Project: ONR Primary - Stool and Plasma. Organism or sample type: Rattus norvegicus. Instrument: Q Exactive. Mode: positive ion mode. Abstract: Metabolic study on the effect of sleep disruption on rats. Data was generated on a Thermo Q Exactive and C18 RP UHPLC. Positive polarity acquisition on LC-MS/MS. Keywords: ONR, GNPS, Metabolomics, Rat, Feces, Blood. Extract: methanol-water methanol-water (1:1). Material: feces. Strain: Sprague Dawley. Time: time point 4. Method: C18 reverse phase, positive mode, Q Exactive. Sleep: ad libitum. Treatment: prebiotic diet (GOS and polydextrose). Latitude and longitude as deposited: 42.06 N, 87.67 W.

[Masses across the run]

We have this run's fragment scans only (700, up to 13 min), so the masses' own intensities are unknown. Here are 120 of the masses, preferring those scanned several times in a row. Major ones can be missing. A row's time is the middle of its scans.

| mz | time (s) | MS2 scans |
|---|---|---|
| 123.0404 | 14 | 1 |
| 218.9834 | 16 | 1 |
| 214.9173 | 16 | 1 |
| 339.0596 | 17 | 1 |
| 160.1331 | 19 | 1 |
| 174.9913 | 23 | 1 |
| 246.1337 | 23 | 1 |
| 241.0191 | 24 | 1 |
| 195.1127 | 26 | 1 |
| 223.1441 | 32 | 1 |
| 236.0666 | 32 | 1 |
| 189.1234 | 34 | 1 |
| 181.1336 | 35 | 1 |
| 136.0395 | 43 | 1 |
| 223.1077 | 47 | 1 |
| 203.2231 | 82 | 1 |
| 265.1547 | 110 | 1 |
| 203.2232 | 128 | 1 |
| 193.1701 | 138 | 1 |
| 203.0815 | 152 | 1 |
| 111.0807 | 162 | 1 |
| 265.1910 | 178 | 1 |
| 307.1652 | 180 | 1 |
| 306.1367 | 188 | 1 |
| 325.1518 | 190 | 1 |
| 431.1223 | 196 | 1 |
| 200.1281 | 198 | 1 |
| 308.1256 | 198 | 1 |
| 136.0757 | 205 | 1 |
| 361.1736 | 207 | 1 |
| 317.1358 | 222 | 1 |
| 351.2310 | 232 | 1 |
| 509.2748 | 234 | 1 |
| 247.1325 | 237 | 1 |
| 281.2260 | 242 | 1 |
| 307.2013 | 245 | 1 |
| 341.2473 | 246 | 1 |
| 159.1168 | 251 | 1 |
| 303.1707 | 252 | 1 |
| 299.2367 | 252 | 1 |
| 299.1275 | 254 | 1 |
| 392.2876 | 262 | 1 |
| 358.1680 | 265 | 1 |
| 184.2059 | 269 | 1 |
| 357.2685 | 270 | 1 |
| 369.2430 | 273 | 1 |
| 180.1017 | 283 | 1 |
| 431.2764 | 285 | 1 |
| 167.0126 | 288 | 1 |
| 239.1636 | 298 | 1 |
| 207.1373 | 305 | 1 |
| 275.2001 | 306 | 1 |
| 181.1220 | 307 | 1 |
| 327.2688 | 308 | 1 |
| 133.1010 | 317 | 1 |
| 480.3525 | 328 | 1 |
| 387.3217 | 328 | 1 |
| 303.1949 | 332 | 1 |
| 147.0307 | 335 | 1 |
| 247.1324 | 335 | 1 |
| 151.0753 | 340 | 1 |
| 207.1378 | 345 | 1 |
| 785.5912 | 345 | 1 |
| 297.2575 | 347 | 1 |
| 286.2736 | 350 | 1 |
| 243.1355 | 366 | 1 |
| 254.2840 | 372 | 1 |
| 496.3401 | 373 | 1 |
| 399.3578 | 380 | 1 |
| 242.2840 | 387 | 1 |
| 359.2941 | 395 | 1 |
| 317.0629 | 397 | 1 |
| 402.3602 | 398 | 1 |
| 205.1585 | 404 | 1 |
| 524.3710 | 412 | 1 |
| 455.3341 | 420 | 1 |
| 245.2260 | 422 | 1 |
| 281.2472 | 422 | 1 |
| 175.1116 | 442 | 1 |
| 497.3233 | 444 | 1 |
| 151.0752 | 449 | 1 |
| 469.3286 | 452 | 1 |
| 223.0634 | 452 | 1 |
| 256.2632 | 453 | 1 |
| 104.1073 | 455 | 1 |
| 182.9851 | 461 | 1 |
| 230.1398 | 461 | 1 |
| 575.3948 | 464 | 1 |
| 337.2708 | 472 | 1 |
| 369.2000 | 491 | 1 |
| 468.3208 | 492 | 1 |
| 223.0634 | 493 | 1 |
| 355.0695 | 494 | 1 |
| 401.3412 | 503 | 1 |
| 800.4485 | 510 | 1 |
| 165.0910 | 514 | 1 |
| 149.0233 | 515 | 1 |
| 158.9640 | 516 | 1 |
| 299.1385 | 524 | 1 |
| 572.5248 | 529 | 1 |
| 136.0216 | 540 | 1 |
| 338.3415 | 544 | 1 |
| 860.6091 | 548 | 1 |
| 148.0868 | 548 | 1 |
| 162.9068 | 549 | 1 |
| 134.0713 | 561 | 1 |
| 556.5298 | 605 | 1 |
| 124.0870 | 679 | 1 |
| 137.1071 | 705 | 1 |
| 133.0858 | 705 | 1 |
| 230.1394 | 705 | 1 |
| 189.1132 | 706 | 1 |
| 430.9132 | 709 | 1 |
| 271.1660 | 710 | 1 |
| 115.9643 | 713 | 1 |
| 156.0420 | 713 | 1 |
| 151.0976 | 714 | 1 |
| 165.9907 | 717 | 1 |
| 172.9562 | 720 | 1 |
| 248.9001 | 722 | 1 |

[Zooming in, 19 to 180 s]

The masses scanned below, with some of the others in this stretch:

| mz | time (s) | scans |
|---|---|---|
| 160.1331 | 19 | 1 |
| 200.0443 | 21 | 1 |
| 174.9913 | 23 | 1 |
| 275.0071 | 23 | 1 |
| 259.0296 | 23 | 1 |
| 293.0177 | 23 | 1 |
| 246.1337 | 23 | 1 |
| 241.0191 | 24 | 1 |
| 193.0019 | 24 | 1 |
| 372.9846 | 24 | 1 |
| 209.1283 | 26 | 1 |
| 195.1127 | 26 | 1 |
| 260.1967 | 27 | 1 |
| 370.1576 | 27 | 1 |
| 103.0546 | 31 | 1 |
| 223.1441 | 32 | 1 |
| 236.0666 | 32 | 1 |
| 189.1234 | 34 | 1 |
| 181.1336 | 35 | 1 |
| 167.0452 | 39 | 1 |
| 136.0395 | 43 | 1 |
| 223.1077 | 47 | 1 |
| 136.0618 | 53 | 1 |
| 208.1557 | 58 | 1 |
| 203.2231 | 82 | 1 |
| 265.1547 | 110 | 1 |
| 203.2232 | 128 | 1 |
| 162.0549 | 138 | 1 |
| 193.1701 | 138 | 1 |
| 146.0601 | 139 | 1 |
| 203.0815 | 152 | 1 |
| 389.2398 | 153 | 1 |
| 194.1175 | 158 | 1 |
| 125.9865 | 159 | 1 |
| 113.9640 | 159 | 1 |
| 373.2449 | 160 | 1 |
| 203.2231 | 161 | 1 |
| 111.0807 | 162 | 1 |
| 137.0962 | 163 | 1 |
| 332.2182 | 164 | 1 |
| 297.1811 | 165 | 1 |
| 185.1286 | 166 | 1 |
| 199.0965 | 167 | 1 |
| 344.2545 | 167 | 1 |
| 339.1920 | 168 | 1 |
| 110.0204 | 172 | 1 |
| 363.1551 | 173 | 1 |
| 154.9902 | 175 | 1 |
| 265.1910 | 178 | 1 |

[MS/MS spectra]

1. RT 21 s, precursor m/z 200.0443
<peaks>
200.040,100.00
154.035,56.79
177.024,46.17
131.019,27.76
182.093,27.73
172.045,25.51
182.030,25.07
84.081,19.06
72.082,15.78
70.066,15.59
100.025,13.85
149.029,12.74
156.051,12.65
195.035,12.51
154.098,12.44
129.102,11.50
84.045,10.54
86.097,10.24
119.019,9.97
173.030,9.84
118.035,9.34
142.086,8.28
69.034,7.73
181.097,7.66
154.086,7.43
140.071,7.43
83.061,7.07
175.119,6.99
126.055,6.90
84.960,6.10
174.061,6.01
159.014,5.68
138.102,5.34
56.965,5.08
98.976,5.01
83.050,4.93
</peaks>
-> Small ions: 84.045 C4H6NO+, 69.034 C4H5O+.

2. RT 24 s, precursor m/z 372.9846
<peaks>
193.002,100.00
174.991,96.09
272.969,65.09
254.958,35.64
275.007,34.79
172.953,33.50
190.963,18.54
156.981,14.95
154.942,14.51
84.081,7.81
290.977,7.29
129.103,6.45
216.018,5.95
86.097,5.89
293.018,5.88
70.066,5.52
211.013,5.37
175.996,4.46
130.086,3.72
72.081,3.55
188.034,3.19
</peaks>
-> Small ions: 129.103 C6H13N2O+, 86.097 C5H12N+, 84.081 C5H10N+, 70.066 C4H8N+.

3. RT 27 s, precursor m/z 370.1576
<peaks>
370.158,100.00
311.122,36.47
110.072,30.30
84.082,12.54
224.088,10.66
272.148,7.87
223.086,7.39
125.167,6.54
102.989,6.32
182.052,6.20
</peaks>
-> Likely formula C14H25N3O7 ([M+Na]+, ion C14H25N3NaO7+). This ion alone may not settle the call. (p = 0.86)

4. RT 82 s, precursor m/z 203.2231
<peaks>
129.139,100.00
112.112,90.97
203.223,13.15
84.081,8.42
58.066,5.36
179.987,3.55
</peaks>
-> Likely formula C10H26N4 ([M+H]+, ion C10H27N4+). (p = 1.00)

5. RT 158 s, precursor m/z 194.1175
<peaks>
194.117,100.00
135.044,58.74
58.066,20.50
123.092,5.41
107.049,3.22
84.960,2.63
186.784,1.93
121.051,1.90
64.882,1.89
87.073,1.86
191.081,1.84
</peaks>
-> Precursor loses C3H9N to 135.044. [M]+ of C11H16NO2; best candidate, uncertain: (4-carboxyphenyl)methyl-trimethylazanium, C[N+](C)(C)Cc1ccc(C(=O)O)cc1. (p = 0.56).
Candidates for C11H16NO2 [M]+, with the chance of each: (4-carboxyphenyl)methyl-trimethylazanium, C[N+](C)(C)Cc1ccc(C(=O)O)cc1 0.56; (3-carboxyphenyl)methyl-trimethylazanium, C[N+](C)(C)Cc1cccc(C(=O)O)c1 0.06; none of these 0.38

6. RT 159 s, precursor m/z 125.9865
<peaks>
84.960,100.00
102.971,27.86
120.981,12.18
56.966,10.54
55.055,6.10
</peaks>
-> Likely calcium adduct ion: CaC3H4NO2+. (p = 0.65)

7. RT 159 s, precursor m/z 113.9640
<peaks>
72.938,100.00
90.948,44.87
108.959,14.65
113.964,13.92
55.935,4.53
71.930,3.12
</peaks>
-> Likely iron adduct ion: FeC2H4NO+. (p = 0.97)

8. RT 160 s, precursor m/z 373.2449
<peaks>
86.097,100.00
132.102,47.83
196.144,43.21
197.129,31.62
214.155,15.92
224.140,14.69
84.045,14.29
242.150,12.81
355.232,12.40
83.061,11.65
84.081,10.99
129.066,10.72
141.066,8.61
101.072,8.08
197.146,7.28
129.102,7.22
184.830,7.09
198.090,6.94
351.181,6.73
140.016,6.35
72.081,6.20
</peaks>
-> Likely formula C17H32N4O5 ([M+H]+, ion C17H33N4O5+). (p = 0.98).
Candidates for C17H32N4O5 [M+H]+, with the chance of each: Gln-Ile-Leu, CCC(C)C(NC(=O)C(N)CCC(N)=O)C(=O)NC(CC(C)C)C(=O)O 0.08; Gln-Leu-Ile, CCC(C)C(NC(=O)C(CC(C)C)NC(=O)C(N)CCC(N)=O)C(=O)O 0.05; Gln-Leu-Leu, CC(C)CC(NC(=O)C(CC(C)C)NC(=O)C(N)CCC(N)=O)C(=O)O 0.05; none of these 0.82

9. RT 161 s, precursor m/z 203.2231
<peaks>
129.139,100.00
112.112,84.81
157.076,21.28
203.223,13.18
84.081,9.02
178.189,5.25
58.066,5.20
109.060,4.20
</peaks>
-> Assigned ions: 129.139 C7H17N2+, 84.081 C5H10N+, 58.066 C3H8N+. Likely formula C10H26N4 ([M+H]+, ion C10H27N4+).

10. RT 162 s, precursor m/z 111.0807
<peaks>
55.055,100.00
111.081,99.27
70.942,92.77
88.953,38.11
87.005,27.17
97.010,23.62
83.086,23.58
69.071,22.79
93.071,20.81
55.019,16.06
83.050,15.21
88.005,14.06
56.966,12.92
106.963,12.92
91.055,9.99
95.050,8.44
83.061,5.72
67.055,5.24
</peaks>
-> Precursor loses H2O to 93.071, CO to 83.086, C2H2O to 69.071, C4H8 to 55.019. The ion is C7H11O+.

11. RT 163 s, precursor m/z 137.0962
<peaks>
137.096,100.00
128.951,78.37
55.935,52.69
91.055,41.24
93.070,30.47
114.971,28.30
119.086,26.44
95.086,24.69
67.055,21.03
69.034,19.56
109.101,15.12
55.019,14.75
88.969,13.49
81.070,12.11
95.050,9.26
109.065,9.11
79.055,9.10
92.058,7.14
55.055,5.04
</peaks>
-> Precursor loses H2O to 119.086, C2H2O to 95.086, C2H6O to 91.055, C5H8 to 69.034. The ion is C9H13O+. (p = 1.00)

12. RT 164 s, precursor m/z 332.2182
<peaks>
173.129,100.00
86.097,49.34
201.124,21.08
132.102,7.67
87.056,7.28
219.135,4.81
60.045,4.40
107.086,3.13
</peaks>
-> Likely formula C15H29N3O5 ([M+H]+, ion C15H30N3O5+). (p = 0.99).
Candidates for C15H29N3O5 [M+H]+, with the chance of each: Ser-Ile-Ile, CCC(C)C(NC(=O)C(NC(=O)C(N)CO)C(C)CC)C(=O)O 0.16; Ser-Ile-Leu, CCC(C)C(NC(=O)C(N)CO)C(=O)NC(CC(C)C)C(=O)O 0.10; Ser-Leu-Leu, CC(C)CC(NC(=O)C(CC(C)C)NC(=O)C(N)CO)C(=O)O 0.04; Ser-Leu-Ile, CCC(C)C(NC(=O)C(CC(C)C)NC(=O)C(N)CO)C(=O)O 0.04; none of these 0.66

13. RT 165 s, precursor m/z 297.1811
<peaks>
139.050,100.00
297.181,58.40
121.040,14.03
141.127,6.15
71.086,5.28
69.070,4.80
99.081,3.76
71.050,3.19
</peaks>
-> Small ions: 139.050 C6H7N2O2+. Formula candidates: C15H25N2O4+, score 0.63. Top candidate: [M+H]+ of C15H24N2O4.

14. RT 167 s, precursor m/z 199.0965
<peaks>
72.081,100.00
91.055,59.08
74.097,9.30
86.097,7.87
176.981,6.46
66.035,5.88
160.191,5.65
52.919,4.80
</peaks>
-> The ion is C10H15O4+. This scan alone may not settle the call. Some main peaks are unassigned, so the spectrum may be mixed.

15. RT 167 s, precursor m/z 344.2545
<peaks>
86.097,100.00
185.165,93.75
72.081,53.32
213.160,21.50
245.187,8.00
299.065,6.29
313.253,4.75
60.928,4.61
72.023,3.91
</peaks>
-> Fragments: 185.165 C10H21N2O+, 86.097 C5H12N+, 72.081 C4H10N+. Likely formula C17H33N3O4 ([M+H]+, ion C17H34N3O4+). (p = 0.98). Likely class: Polypeptides.
Candidates for C17H33N3O4 [M+H]+, with the chance of each: Val-Ile-Ile, CCC(C)C(NC(=O)C(NC(=O)C(N)C(C)C)C(C)CC)C(=O)O 0.06; Val-Ile-Leu, CCC(C)C(NC(=O)C(N)C(C)C)C(=O)NC(CC(C)C)C(=O)O 0.04; Val-Leu-Ile, CCC(C)C(NC(=O)C(CC(C)C)NC(=O)C(N)C(C)C)C(=O)O 0.03; none of these 0.87

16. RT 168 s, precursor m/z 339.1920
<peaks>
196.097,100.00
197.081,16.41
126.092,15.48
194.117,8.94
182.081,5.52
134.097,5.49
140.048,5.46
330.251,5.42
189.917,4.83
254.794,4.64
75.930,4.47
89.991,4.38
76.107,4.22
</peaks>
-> Small ions: 134.097 C9H12N+, 126.092 C7H12NO+. Formula candidates: C17H27N2O5+, score 0.12.

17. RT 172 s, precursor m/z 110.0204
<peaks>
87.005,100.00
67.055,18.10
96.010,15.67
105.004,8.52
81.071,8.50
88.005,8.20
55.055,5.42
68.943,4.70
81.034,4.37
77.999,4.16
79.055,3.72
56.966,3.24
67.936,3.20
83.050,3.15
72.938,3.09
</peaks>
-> Reads as inorganic or metal-containing ion. This scan alone may not settle the call. (p = 0.89)

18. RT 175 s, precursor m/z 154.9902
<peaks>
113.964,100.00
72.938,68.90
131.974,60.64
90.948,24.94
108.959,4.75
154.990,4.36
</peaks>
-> Reads as inorganic or metal-containing ion. (p = 0.80)

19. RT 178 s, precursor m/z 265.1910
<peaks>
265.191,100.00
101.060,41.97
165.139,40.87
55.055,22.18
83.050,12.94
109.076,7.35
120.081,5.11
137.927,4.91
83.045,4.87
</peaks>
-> Tentative composition C15H25N2O2+. (p = 0.63)

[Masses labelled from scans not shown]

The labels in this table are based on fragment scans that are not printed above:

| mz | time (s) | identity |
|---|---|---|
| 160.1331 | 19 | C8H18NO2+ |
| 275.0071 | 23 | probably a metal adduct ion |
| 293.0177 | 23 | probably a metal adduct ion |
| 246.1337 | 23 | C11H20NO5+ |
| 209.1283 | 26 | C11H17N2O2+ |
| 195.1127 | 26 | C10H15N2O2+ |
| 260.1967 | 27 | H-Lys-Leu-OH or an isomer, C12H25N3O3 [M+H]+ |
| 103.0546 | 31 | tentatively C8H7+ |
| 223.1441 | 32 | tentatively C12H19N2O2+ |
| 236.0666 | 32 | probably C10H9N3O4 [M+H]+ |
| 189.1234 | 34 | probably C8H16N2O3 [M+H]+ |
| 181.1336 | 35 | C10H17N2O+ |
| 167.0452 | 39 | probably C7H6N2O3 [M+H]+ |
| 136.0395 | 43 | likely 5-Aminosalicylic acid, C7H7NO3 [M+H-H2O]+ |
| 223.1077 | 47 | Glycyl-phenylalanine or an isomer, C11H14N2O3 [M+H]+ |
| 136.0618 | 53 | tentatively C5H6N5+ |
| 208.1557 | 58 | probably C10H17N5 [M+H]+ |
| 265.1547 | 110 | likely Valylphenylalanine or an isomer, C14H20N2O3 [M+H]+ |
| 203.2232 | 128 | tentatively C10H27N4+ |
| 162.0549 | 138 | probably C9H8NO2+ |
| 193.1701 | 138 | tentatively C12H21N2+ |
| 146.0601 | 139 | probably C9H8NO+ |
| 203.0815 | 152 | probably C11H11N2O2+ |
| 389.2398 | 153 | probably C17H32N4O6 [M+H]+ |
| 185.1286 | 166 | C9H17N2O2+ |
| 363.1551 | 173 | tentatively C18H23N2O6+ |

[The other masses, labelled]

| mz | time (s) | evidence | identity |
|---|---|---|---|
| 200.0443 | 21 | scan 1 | no label |
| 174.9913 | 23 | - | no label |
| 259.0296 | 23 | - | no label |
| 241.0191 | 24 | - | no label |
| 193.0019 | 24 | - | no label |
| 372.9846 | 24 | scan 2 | no label |
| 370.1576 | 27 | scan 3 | probably C14H25N3O7 [M+Na]+ |
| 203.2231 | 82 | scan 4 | probably C10H26N4 [M+H]+ |
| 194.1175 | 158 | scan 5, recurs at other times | tentatively (4-carboxyphenyl)methyl-trimethylazanium, C11H16NO2 [M]+, usually a lab contaminant (perhaps background, or a peak's tail) |
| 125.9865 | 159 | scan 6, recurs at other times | probably a calcium adduct ion (perhaps background, or a peak's tail) |
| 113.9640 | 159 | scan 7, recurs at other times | probably an iron adduct ion (perhaps background, or a peak's tail) |
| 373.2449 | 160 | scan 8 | probably C17H32N4O5 [M+H]+ |
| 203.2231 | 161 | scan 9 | probably C10H26N4 [M+H]+ |
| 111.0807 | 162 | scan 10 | probably C7H11O+ |
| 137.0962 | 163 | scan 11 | C9H13O+ |
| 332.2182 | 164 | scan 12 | probably C15H29N3O5 [M+H]+ |
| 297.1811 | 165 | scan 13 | no label |
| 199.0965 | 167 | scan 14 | probably C10H15O4+ (the spectrum may be mixed) |
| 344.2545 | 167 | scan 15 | probably C17H33N3O4 [M+H]+ |
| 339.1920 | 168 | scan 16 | no label |
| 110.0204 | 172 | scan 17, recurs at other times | probably an inorganic or metal-containing ion (perhaps background, or a peak's tail) |
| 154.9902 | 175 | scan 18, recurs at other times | probably an inorganic or metal-containing ion (perhaps background, or a peak's tail) |
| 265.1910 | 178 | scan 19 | tentatively C15H25N2O2+ |